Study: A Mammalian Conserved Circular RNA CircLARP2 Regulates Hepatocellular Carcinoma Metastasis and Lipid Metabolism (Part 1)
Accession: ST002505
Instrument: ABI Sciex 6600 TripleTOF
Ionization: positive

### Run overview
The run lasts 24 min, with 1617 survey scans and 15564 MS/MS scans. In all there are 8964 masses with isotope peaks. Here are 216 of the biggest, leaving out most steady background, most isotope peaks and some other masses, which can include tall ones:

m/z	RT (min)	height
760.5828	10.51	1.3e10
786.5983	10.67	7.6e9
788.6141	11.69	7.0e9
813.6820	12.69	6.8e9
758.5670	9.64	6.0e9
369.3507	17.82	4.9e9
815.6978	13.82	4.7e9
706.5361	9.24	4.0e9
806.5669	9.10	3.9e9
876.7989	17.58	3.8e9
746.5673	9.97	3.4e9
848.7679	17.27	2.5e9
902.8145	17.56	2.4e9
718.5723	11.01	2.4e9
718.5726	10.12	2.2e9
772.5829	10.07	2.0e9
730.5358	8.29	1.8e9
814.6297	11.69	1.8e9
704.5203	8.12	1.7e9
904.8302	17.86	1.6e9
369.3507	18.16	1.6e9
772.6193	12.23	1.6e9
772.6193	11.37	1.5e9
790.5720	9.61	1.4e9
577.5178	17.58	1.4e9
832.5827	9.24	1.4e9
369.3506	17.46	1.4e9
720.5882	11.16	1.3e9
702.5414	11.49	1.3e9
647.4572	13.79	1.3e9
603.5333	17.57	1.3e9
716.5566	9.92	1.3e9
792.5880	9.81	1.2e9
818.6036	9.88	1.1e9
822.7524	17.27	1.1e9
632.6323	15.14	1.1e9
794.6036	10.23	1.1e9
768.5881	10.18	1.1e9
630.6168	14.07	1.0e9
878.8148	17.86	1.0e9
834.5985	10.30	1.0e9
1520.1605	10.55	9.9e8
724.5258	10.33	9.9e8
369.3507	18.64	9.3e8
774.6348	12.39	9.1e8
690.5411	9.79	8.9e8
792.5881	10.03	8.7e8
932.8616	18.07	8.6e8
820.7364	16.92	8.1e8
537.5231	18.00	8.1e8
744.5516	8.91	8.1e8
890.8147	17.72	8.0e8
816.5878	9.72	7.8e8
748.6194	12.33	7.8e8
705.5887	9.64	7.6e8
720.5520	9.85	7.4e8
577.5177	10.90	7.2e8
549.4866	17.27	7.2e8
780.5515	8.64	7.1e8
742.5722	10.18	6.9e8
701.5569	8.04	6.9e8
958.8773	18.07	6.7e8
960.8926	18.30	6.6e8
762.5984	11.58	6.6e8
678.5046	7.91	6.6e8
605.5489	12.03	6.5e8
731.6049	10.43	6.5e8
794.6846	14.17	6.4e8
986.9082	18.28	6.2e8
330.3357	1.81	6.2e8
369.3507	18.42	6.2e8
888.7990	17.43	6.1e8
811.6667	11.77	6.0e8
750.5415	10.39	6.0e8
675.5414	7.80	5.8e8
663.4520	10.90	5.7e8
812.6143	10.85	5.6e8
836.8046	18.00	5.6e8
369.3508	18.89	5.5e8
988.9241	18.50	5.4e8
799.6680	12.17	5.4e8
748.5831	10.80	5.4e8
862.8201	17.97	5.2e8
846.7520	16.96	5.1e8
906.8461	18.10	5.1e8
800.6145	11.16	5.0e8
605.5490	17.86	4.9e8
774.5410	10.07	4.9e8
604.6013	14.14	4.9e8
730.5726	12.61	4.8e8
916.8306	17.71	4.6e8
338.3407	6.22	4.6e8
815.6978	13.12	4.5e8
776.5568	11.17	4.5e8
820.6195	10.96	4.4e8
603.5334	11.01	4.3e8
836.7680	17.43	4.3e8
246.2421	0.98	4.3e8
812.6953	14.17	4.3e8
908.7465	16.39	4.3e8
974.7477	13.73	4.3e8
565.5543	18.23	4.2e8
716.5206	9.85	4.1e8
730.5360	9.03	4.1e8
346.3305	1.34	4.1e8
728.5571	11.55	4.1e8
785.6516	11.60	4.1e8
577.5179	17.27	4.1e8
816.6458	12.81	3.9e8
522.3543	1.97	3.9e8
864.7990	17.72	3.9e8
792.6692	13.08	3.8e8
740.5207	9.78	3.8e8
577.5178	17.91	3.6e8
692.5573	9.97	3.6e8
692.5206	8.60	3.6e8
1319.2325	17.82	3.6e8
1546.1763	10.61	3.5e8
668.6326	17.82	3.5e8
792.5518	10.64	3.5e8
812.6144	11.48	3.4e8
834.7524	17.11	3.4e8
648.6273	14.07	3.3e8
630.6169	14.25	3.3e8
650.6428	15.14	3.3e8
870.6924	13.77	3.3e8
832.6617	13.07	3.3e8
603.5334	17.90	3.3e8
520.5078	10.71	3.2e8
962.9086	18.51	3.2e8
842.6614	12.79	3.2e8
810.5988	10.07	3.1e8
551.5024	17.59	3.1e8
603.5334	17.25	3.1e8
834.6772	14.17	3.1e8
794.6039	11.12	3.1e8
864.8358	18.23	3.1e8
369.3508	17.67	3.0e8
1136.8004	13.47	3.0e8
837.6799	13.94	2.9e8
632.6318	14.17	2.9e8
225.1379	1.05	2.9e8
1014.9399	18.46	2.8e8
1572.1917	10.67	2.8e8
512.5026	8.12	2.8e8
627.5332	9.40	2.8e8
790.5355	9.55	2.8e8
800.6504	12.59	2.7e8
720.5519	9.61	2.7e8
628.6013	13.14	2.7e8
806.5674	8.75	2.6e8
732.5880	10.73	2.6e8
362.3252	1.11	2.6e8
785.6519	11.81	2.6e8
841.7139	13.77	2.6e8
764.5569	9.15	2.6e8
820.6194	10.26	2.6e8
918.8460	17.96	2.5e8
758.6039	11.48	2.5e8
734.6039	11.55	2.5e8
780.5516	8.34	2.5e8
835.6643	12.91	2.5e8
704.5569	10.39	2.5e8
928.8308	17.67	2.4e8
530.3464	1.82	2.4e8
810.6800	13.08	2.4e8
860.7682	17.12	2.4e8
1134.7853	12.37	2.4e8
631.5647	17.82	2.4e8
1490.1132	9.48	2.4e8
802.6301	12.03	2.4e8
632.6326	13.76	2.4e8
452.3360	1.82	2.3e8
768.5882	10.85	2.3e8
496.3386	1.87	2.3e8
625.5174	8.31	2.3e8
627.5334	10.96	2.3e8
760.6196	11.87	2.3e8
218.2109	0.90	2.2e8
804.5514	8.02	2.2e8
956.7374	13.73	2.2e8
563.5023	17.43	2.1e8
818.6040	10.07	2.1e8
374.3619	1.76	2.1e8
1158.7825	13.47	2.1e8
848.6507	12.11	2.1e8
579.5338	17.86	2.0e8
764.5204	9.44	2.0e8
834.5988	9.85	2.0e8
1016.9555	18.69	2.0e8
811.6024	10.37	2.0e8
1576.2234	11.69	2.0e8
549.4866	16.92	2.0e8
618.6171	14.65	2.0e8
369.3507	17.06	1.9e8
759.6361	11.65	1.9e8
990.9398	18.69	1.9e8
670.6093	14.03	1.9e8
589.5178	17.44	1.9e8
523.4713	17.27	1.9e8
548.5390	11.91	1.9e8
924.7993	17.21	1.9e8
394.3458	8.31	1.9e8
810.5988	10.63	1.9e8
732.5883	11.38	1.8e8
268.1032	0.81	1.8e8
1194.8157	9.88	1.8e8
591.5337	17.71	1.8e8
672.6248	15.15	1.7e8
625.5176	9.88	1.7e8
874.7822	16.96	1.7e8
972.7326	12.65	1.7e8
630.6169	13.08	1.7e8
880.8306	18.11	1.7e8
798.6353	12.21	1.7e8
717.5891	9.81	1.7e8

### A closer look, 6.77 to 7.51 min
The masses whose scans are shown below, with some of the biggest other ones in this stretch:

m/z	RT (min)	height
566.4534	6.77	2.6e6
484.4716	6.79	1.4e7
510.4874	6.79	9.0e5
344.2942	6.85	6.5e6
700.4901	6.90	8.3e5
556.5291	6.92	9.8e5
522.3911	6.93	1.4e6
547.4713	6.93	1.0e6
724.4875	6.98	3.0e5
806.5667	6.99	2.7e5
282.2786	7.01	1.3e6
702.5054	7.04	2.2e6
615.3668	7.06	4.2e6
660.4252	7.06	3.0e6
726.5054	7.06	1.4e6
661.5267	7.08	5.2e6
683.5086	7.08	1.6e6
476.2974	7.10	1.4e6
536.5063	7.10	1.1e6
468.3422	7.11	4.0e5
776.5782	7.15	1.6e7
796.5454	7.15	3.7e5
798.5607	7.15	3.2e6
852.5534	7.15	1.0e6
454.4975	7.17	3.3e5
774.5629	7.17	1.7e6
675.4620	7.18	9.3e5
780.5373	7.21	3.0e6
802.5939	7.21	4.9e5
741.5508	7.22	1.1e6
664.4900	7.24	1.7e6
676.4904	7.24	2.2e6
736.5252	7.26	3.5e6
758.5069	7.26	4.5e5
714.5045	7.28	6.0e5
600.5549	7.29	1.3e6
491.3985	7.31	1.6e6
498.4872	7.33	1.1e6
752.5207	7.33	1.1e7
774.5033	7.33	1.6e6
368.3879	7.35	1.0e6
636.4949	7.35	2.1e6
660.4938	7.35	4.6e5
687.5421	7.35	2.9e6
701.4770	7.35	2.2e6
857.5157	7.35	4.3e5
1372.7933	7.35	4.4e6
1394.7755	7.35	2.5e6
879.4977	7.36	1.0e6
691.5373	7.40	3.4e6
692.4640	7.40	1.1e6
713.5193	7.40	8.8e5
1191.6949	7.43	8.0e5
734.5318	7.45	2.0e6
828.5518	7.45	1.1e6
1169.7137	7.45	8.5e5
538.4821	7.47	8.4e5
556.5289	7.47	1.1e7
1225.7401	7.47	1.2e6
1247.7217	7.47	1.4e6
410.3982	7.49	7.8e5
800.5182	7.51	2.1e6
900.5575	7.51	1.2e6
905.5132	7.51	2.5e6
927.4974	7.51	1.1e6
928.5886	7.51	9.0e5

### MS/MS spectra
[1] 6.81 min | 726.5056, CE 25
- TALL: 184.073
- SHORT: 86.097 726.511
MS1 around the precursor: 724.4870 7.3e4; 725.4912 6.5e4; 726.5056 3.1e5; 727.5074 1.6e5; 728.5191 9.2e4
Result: PC 32:4, C40H72NO8P, [M+H]+; phosphatidylcholine by its class-specific fragments. Sum composition; the individual chains are not resolved.
Fragment ions: m/z 726.511 C40H73NO8P+ precursor; m/z 184.073 C5H15NO4P+

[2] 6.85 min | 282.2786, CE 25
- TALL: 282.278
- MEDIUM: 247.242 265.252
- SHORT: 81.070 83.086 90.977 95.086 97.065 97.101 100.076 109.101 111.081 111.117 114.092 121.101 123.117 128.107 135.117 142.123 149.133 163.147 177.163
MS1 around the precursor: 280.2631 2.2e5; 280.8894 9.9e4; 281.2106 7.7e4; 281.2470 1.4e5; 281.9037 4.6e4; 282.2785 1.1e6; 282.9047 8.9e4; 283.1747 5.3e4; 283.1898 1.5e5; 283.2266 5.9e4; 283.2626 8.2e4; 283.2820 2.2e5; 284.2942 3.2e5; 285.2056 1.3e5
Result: Ion formula C18H36NO+; adduct and structure open.
Fragment ions: m/z 282.278 C18H36NO+ precursor; m/z 247.242 C18H31+ (loss of H2O + NH3); m/z 149.133 C11H17+; m/z 142.123 C8H16NO+; m/z 135.117 C10H15+; m/z 128.107 C7H14NO+; m/z 123.117 C9H15+; m/z 121.101 C9H13+; m/z 114.092 C6H12NO+; m/z 111.117 C8H15+; m/z 111.081 C7H11O+; m/z 109.101 C8H13+; m/z 100.076 C5H10NO+; m/z 97.101 C7H13+; m/z 97.065 C6H9O+; m/z 95.086 C7H11+; m/z 83.086 C6H11+; m/z 81.070 C6H9+

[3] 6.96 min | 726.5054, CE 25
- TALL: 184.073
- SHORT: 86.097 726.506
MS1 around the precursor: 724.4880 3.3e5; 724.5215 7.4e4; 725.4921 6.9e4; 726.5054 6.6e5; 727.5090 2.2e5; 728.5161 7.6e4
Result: [M+H]+ of PC 32:4, C40H72NO8P (rule-based lipid annotation).
Fragment ions: m/z 726.506 C40H73NO8P+ precursor; m/z 184.073 C5H15NO4P+

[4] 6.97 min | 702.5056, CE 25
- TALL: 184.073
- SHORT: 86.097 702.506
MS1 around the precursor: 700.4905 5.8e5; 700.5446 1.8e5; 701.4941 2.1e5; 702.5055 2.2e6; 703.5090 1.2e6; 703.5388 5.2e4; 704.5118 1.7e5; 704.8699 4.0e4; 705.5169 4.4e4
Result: Ion C38H73NO8P+, likely [M+H]+ of C38H72NO8P; structure open. Class: Glycerophospholipids.
Fragment ions: m/z 702.506 C38H73NO8P+ precursor; m/z 184.073 C5H15NO4P+

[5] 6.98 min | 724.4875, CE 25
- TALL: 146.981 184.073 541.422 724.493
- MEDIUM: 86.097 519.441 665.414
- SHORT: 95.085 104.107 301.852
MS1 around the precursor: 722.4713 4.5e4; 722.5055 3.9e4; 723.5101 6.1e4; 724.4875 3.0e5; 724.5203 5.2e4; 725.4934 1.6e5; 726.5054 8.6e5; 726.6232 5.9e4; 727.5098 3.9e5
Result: Ion formula C38H72NNaO8P+; adduct and structure open. Class: Glycerophospholipids.
Fragment ions: m/z 724.493 C38H72NNaO8P+ precursor; m/z 665.414 C35H63NaO8P+ (loss of C3H9N); m/z 519.441 C33H59O4+; m/z 146.981 C2H5NaO4P+; m/z 86.097 C5H12N+

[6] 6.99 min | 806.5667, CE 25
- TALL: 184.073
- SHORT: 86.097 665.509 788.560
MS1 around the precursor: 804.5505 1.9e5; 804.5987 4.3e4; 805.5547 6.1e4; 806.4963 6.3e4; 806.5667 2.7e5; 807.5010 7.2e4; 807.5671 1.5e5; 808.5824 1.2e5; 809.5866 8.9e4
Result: phosphatidylcholine; PC 38:6; C46H80NO8P; [M+H]+.
Fragment ions: m/z 184.073 C5H15NO4P+

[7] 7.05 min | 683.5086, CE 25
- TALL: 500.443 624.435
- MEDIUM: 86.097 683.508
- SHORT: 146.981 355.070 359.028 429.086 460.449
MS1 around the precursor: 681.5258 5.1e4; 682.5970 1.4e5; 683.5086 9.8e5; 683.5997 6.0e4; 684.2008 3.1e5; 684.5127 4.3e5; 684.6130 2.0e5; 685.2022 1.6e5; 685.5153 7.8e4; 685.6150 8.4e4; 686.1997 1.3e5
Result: Ion C36H73N2NaO6P+, likely [M+Na]+ of C36H73N2O6P; structure open.
Fragment ions: m/z 683.508 C36H73N2NaO6P+ precursor; m/z 624.435 C33H64NNaO6P+ (loss of C3H9N); m/z 500.443 C31H59NNaO2+; m/z 146.981 C2H5NaO4P+; m/z 86.097 C5H12N+

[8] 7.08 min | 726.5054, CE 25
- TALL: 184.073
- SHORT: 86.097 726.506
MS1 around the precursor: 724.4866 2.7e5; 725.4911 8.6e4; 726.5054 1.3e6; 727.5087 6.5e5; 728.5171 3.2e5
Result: Ion C40H73NO8P+, likely [M+H]+ of C40H72NO8P; structure open.
Fragment ions: m/z 726.506 C40H73NO8P+ precursor; m/z 184.073 C5H15NO4P+

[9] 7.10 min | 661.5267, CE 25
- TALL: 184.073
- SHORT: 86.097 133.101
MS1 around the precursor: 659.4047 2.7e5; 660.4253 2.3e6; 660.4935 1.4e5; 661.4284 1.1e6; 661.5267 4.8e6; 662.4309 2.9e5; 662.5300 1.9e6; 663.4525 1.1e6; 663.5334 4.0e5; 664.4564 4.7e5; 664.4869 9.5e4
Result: Elutes with scan 7, and the two masses fit one molecule, C36H73N2O6P, as [M+Na]+ there and [M+H]+ here. Fragments are those of a sphingomyelin. Mass fits SM 31:1;O2, C36H73N2O6P, as [M+H]+. Only the total of carbons and double bonds is known.
Fragment ions: m/z 184.073 C5H15NO4P+; m/z 133.101 C10H13+

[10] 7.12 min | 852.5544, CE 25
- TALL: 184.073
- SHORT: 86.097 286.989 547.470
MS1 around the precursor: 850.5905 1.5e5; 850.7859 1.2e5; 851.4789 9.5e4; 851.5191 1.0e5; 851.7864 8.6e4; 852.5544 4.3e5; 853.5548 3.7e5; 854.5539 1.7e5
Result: Lipid: PC 42:11 (C50H78NO8P, [M+H]+). Sum composition; the individual chains are not resolved.
Fragment ions: m/z 184.073 C5H15NO4P+

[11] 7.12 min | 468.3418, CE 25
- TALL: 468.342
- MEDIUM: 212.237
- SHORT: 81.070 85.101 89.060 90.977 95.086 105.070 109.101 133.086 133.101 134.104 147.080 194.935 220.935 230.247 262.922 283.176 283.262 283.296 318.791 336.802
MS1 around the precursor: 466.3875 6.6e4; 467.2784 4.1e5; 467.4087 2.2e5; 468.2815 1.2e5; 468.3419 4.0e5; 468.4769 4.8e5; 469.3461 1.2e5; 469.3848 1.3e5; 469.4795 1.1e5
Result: Ranked ion formulas (unconfirmed): C25H46N3O5+, score 0.65. If right, neutral C25H45N3O5, [M+H]+. If C25H46N3O5+: fragments: 230.247 C14H32NO+, 212.237 C14H30N+, 147.080 C10H11O+, 133.101 C10H13+, 109.101 C8H13+, 95.086 C7H11+, 81.070 C6H9+. The spectrum may be mixed.

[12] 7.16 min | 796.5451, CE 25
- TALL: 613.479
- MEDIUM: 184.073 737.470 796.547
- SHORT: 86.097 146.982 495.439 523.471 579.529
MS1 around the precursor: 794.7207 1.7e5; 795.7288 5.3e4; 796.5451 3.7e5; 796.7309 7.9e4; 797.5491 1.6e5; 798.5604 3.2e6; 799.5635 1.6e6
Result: Ion formula probably C42H80NNaO9P+. This ion alone may not settle the call.

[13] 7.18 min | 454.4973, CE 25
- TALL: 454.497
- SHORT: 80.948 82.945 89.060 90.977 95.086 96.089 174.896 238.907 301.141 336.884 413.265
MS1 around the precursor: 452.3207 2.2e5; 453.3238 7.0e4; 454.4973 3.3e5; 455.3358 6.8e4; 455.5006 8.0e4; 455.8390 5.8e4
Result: Ion formula probably C30H64NO+. The call may need more than this one scan.

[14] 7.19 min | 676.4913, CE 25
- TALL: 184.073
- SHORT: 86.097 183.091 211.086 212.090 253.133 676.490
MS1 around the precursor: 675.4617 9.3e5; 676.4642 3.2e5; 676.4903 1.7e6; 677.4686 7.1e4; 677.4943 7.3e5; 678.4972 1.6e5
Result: phosphatidylcholine; PC 28:1; C36H70NO8P; [M+H]+.
Fragment ions: m/z 676.490 C36H71NO8P+ precursor; m/z 184.073 C5H15NO4P+

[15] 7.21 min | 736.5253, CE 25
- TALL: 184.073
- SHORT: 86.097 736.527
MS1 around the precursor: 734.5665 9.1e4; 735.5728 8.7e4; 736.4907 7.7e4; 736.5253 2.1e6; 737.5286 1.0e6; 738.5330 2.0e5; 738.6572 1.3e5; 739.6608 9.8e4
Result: Likely the lipid PC O-34:6 (C42H74NO7P, [M+H]+). This ion alone may not settle the call.
Fragment ions: m/z 736.527 C42H75NO7P+ precursor; m/z 184.073 C5H15NO4P+

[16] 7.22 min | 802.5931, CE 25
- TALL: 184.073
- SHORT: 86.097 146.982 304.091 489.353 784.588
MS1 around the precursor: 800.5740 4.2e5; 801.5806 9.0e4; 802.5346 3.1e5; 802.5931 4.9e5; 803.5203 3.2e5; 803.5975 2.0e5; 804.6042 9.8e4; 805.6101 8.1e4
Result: [M+H]+ of PC 36:2;O, C44H84NO9P.
Fragment ions: m/z 784.588 C44H83NO8P+ (loss of H2O); m/z 184.073 C5H15NO4P+; m/z 86.097 C5H12N+

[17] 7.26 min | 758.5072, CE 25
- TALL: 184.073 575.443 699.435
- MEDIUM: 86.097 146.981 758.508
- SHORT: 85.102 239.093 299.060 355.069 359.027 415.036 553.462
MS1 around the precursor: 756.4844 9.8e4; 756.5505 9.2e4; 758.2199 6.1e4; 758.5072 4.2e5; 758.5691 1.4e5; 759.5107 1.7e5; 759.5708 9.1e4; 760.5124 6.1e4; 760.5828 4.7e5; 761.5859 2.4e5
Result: Elutes with scan 15, and together they fit one molecule, C42H74NO7P, as [M+H]+ there and [M+Na]+ here. Likely the lipid PC O-34:6 (C42H74NO7P, [M+Na]+).
Fragment ions: m/z 758.508 C42H74NNaO7P+ precursor; m/z 699.435 C39H65NaO7P+ (loss of C3H9N); m/z 553.462 C37H61O3+; m/z 146.981 C2H5NaO4P+; m/z 86.097 C5H12N+; m/z 85.102 C6H13+

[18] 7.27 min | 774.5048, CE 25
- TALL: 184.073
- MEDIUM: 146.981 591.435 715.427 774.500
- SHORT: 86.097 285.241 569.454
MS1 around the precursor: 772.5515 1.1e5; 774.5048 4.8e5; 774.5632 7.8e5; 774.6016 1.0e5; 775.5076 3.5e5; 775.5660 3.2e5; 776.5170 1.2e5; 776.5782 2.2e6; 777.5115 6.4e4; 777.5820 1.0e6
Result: Ion formula C42H74NNaO8P+; adduct and structure open.
Fragment ions: m/z 774.500 C42H74NNaO8P+ precursor; m/z 591.435 C30H65NaO7P+; m/z 146.981 C2H5NaO4P+; m/z 86.097 C5H12N+

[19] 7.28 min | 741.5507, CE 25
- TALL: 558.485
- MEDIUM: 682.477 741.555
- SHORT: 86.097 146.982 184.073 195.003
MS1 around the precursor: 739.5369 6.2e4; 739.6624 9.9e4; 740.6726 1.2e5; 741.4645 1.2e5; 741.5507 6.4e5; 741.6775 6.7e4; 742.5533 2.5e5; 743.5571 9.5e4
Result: Ion C39H79N2NaO7P+, likely [M+Na]+ of C39H79N2O7P; structure open.
Fragment ions: m/z 741.555 C39H79N2NaO7P+ precursor; m/z 682.477 C36H70NNaO7P+ (loss of C3H9N); m/z 558.485 C34H65NNaO3+; m/z 195.003 C3H9NaO6P+; m/z 146.982 C2H5NaO4P+; m/z 86.097 C5H12N+

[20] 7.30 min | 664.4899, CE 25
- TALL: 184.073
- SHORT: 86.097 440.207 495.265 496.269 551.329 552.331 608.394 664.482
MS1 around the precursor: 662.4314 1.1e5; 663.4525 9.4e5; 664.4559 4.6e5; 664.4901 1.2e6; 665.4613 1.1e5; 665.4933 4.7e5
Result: Fragments are those of a phosphatidylcholine. Mass fits PC 27:0, C35H70NO8P, as [M+H]+.
Fragment ions: m/z 184.073 C5H15NO4P+

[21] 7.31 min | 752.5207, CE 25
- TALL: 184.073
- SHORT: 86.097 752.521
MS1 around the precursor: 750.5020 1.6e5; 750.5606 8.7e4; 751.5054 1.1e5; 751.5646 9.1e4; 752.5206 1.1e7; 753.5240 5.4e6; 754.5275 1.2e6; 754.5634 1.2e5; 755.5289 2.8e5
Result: [M+H]+ of PC 34:5, C42H74NO8P.
Fragment ions: m/z 752.521 C42H75NO8P+ precursor; m/z 184.073 C5H15NO4P+

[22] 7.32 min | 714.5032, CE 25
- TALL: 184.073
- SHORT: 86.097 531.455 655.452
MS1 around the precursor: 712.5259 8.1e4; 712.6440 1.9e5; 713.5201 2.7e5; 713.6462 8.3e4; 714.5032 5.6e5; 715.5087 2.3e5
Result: Ion formula probably C39H73NO8P+.
Fragment ions: m/z 184.073 C5H15NO4P+; m/z 86.097 C5H12N+

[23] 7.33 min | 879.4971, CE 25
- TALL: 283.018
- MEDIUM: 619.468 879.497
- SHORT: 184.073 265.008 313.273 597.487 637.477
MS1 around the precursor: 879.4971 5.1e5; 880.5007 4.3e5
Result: [M+Na]+ of PI 36:5, C45H77O13P.
Fragment ions: m/z 879.497 C45H77NaO13P+ precursor; m/z 619.468 C32H69NaO7P+; m/z 313.273 C19H37O3+; m/z 283.018 C6H13NaO9P+

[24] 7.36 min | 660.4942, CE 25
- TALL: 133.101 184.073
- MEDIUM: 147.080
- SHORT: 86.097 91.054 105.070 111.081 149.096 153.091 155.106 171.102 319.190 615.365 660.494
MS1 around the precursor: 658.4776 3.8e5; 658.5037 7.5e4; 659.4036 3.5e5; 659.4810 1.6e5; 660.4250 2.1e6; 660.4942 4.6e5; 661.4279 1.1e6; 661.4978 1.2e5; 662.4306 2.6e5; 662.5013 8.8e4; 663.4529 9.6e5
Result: Fragments with one fitting formula: 149.096 C10H13O+, 147.080 C10H11O+, 133.101 C10H13+, 105.070 C8H9+. The spectrum may be mixed.

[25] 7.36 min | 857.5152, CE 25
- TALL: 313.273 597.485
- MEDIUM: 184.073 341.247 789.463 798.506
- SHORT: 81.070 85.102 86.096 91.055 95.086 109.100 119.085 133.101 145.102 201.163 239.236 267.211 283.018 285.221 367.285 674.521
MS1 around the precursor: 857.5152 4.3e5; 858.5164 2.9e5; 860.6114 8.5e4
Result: Appears at about the same time as scan 23, and together they fit one molecule, C45H77O13P, as [M+Na]+ there and [M+H]+ here. Going by this scan only: Fragments with one fitting formula: 145.102 C11H13+, 133.101 C10H13+, 95.086 C7H11+, 91.055 C7H7+, 86.096 C5H12N+, 85.102 C6H13+, 81.070 C6H9+.

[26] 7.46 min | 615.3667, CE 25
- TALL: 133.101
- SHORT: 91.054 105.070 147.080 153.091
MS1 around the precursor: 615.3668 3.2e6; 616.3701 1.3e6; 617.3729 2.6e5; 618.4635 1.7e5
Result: Ranked ion formulas (unconfirmed): C39H51O6+, score 0.86. If right, neutral C39H50O6, [M+H]+. If C39H51O6+: fragments: 147.080 C10H11O+, 133.101 C10H13+, 105.070 C8H9+, 91.054 C7H7+.

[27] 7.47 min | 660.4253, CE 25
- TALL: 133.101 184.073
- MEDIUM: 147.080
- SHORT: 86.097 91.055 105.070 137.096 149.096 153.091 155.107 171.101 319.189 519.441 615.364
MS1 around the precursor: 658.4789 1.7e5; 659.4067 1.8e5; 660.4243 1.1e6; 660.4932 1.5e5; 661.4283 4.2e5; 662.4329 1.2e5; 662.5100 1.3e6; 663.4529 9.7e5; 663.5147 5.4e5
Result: Fragments with one fitting formula: 149.096 C10H13O+, 147.080 C10H11O+, 133.101 C10H13+, 105.070 C8H9+.

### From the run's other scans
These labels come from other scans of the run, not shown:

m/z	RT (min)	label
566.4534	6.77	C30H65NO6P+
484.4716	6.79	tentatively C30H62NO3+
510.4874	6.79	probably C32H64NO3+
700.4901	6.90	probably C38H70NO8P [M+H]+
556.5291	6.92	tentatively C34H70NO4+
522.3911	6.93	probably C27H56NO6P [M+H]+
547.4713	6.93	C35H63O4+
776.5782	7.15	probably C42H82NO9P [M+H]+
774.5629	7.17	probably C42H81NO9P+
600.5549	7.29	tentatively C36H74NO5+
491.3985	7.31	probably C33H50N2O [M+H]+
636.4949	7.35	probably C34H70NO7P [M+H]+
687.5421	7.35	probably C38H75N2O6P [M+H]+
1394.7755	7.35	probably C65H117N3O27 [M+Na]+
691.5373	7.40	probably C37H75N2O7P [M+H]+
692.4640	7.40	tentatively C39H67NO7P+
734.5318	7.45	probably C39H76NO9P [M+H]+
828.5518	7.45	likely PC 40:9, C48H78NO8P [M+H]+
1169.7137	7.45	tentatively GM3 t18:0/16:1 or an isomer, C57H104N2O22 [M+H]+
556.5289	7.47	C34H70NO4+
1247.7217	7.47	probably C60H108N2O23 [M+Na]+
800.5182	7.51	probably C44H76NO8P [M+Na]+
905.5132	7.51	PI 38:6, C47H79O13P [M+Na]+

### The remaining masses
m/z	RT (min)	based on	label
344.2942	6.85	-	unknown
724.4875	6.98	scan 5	C38H72NNaO8P+
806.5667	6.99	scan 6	PC 38:6, C46H80NO8P [M+H]+
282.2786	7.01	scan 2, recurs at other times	C18H36NO+ (perhaps background, or a peak's tail)
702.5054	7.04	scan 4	probably C38H72NO8P [M+H]+
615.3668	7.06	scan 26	unknown
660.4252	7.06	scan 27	unknown
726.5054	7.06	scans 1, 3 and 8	PC 32:4, C40H72NO8P [M+H]+
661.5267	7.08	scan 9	SM 31:1;O2, C36H73N2O6P [M+H]+
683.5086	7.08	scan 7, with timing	probably [M+Na]+ of the molecule that gives 661.5267 (SM 31:1;O2)
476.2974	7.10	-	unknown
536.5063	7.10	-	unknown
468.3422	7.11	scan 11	unknown
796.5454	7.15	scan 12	tentatively C42H80NNaO9P+
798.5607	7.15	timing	probably [M+Na]+ of the molecule that gives 776.5782 (C42H82NO9P)
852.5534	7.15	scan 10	PC 42:11, C50H78NO8P [M+H]+
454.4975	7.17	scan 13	tentatively C30H64NO+
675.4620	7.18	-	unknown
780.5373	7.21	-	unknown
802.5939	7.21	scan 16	PC 36:2;O, C44H84NO9P [M+H]+
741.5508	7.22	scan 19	probably C39H79N2O7P [M+Na]+
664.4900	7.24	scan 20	PC 27:0, C35H70NO8P [M+H]+
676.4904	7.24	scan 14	PC 28:1, C36H70NO8P [M+H]+
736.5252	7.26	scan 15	likely PC O-34:6, C42H74NO7P [M+H]+
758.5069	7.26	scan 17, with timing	probably [M+Na]+ of the molecule that gives 736.5252 (likely PC O-34:6)
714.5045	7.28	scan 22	tentatively C39H73NO8P+
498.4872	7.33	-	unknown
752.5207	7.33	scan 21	PC 34:5, C42H74NO8P [M+H]+
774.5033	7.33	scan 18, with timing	probably [M+Na]+ of the molecule that gives 752.5207 (PC 34:5)
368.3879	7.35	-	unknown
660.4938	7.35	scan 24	unknown
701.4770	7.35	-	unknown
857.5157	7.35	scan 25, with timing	probably [M+H]+ of the molecule that gives 879.4977 (PI 36:5)
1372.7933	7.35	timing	probably [M+H]+ of the molecule that gives 1394.7755 (C65H117N3O27)
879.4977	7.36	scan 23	PI 36:5, C45H77O13P [M+Na]+
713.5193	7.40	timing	probably [M+Na]+ of the molecule that gives 691.5373 (C37H75N2O7P)
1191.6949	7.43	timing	probably [M+Na]+ of the molecule that gives 1169.7137 (tentatively GM3 t18:0/16:1 or an isomer)
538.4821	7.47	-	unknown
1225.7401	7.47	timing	probably [M+H]+ of the molecule that gives 1247.7217 (C60H108N2O23)
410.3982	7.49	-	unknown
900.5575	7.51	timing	probably [M+NH4]+ of the molecule that gives 905.5132 (PI 38:6)
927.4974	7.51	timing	probably [M+2Na-H]+ of the molecule that gives 905.5132 (PI 38:6)
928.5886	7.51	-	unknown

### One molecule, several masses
- At 7.08 min, 2 masses probably come from one molecule, SM 31:1;O2 (C36H73N2O6P): 661.5267 [M+H]+ and 683.5086 [M+Na]+.
- At 7.15 min, 2 masses probably come from one molecule, C42H82NO9P: 776.5782 [M+H]+ and 798.5607 [M+Na]+.
- At 7.26 min, 2 masses probably come from one molecule, likely PC O-34:6 (C42H74NO7P): 736.5252 [M+H]+ and 758.5069 [M+Na]+.
- At 7.33 min, 2 masses probably come from one molecule, PC 34:5 (C42H74NO8P): 752.5207 [M+H]+ and 774.5033 [M+Na]+.
- At 7.35 min, 2 masses probably come from one molecule, C65H117N3O27: 1394.7755 [M+Na]+ and 1372.7933 [M+H]+.
- At 7.36 min, 2 masses probably come from one molecule, PI 36:5 (C45H77O13P): 879.4977 [M+Na]+ and 857.5157 [M+H]+.
- At 7.40 min, 2 masses probably come from one molecule, C37H75N2O7P: 691.5373 [M+H]+ and 713.5193 [M+Na]+.
- At 7.45 min, 2 masses probably come from one molecule, tentatively GM3 t18:0/16:1 or an isomer (C57H104N2O22): 1169.7137 [M+H]+ and 1191.6949 [M+Na]+.
- At 7.47 min, 2 masses probably come from one molecule, C60H108N2O23: 1247.7217 [M+Na]+ and 1225.7401 [M+H]+.
- At 7.51 min, 3 masses probably come from one molecule, PI 38:6 (C47H79O13P): 905.5132 [M+Na]+, 900.5575 [M+NH4]+ and 927.4974 [M+2Na-H]+.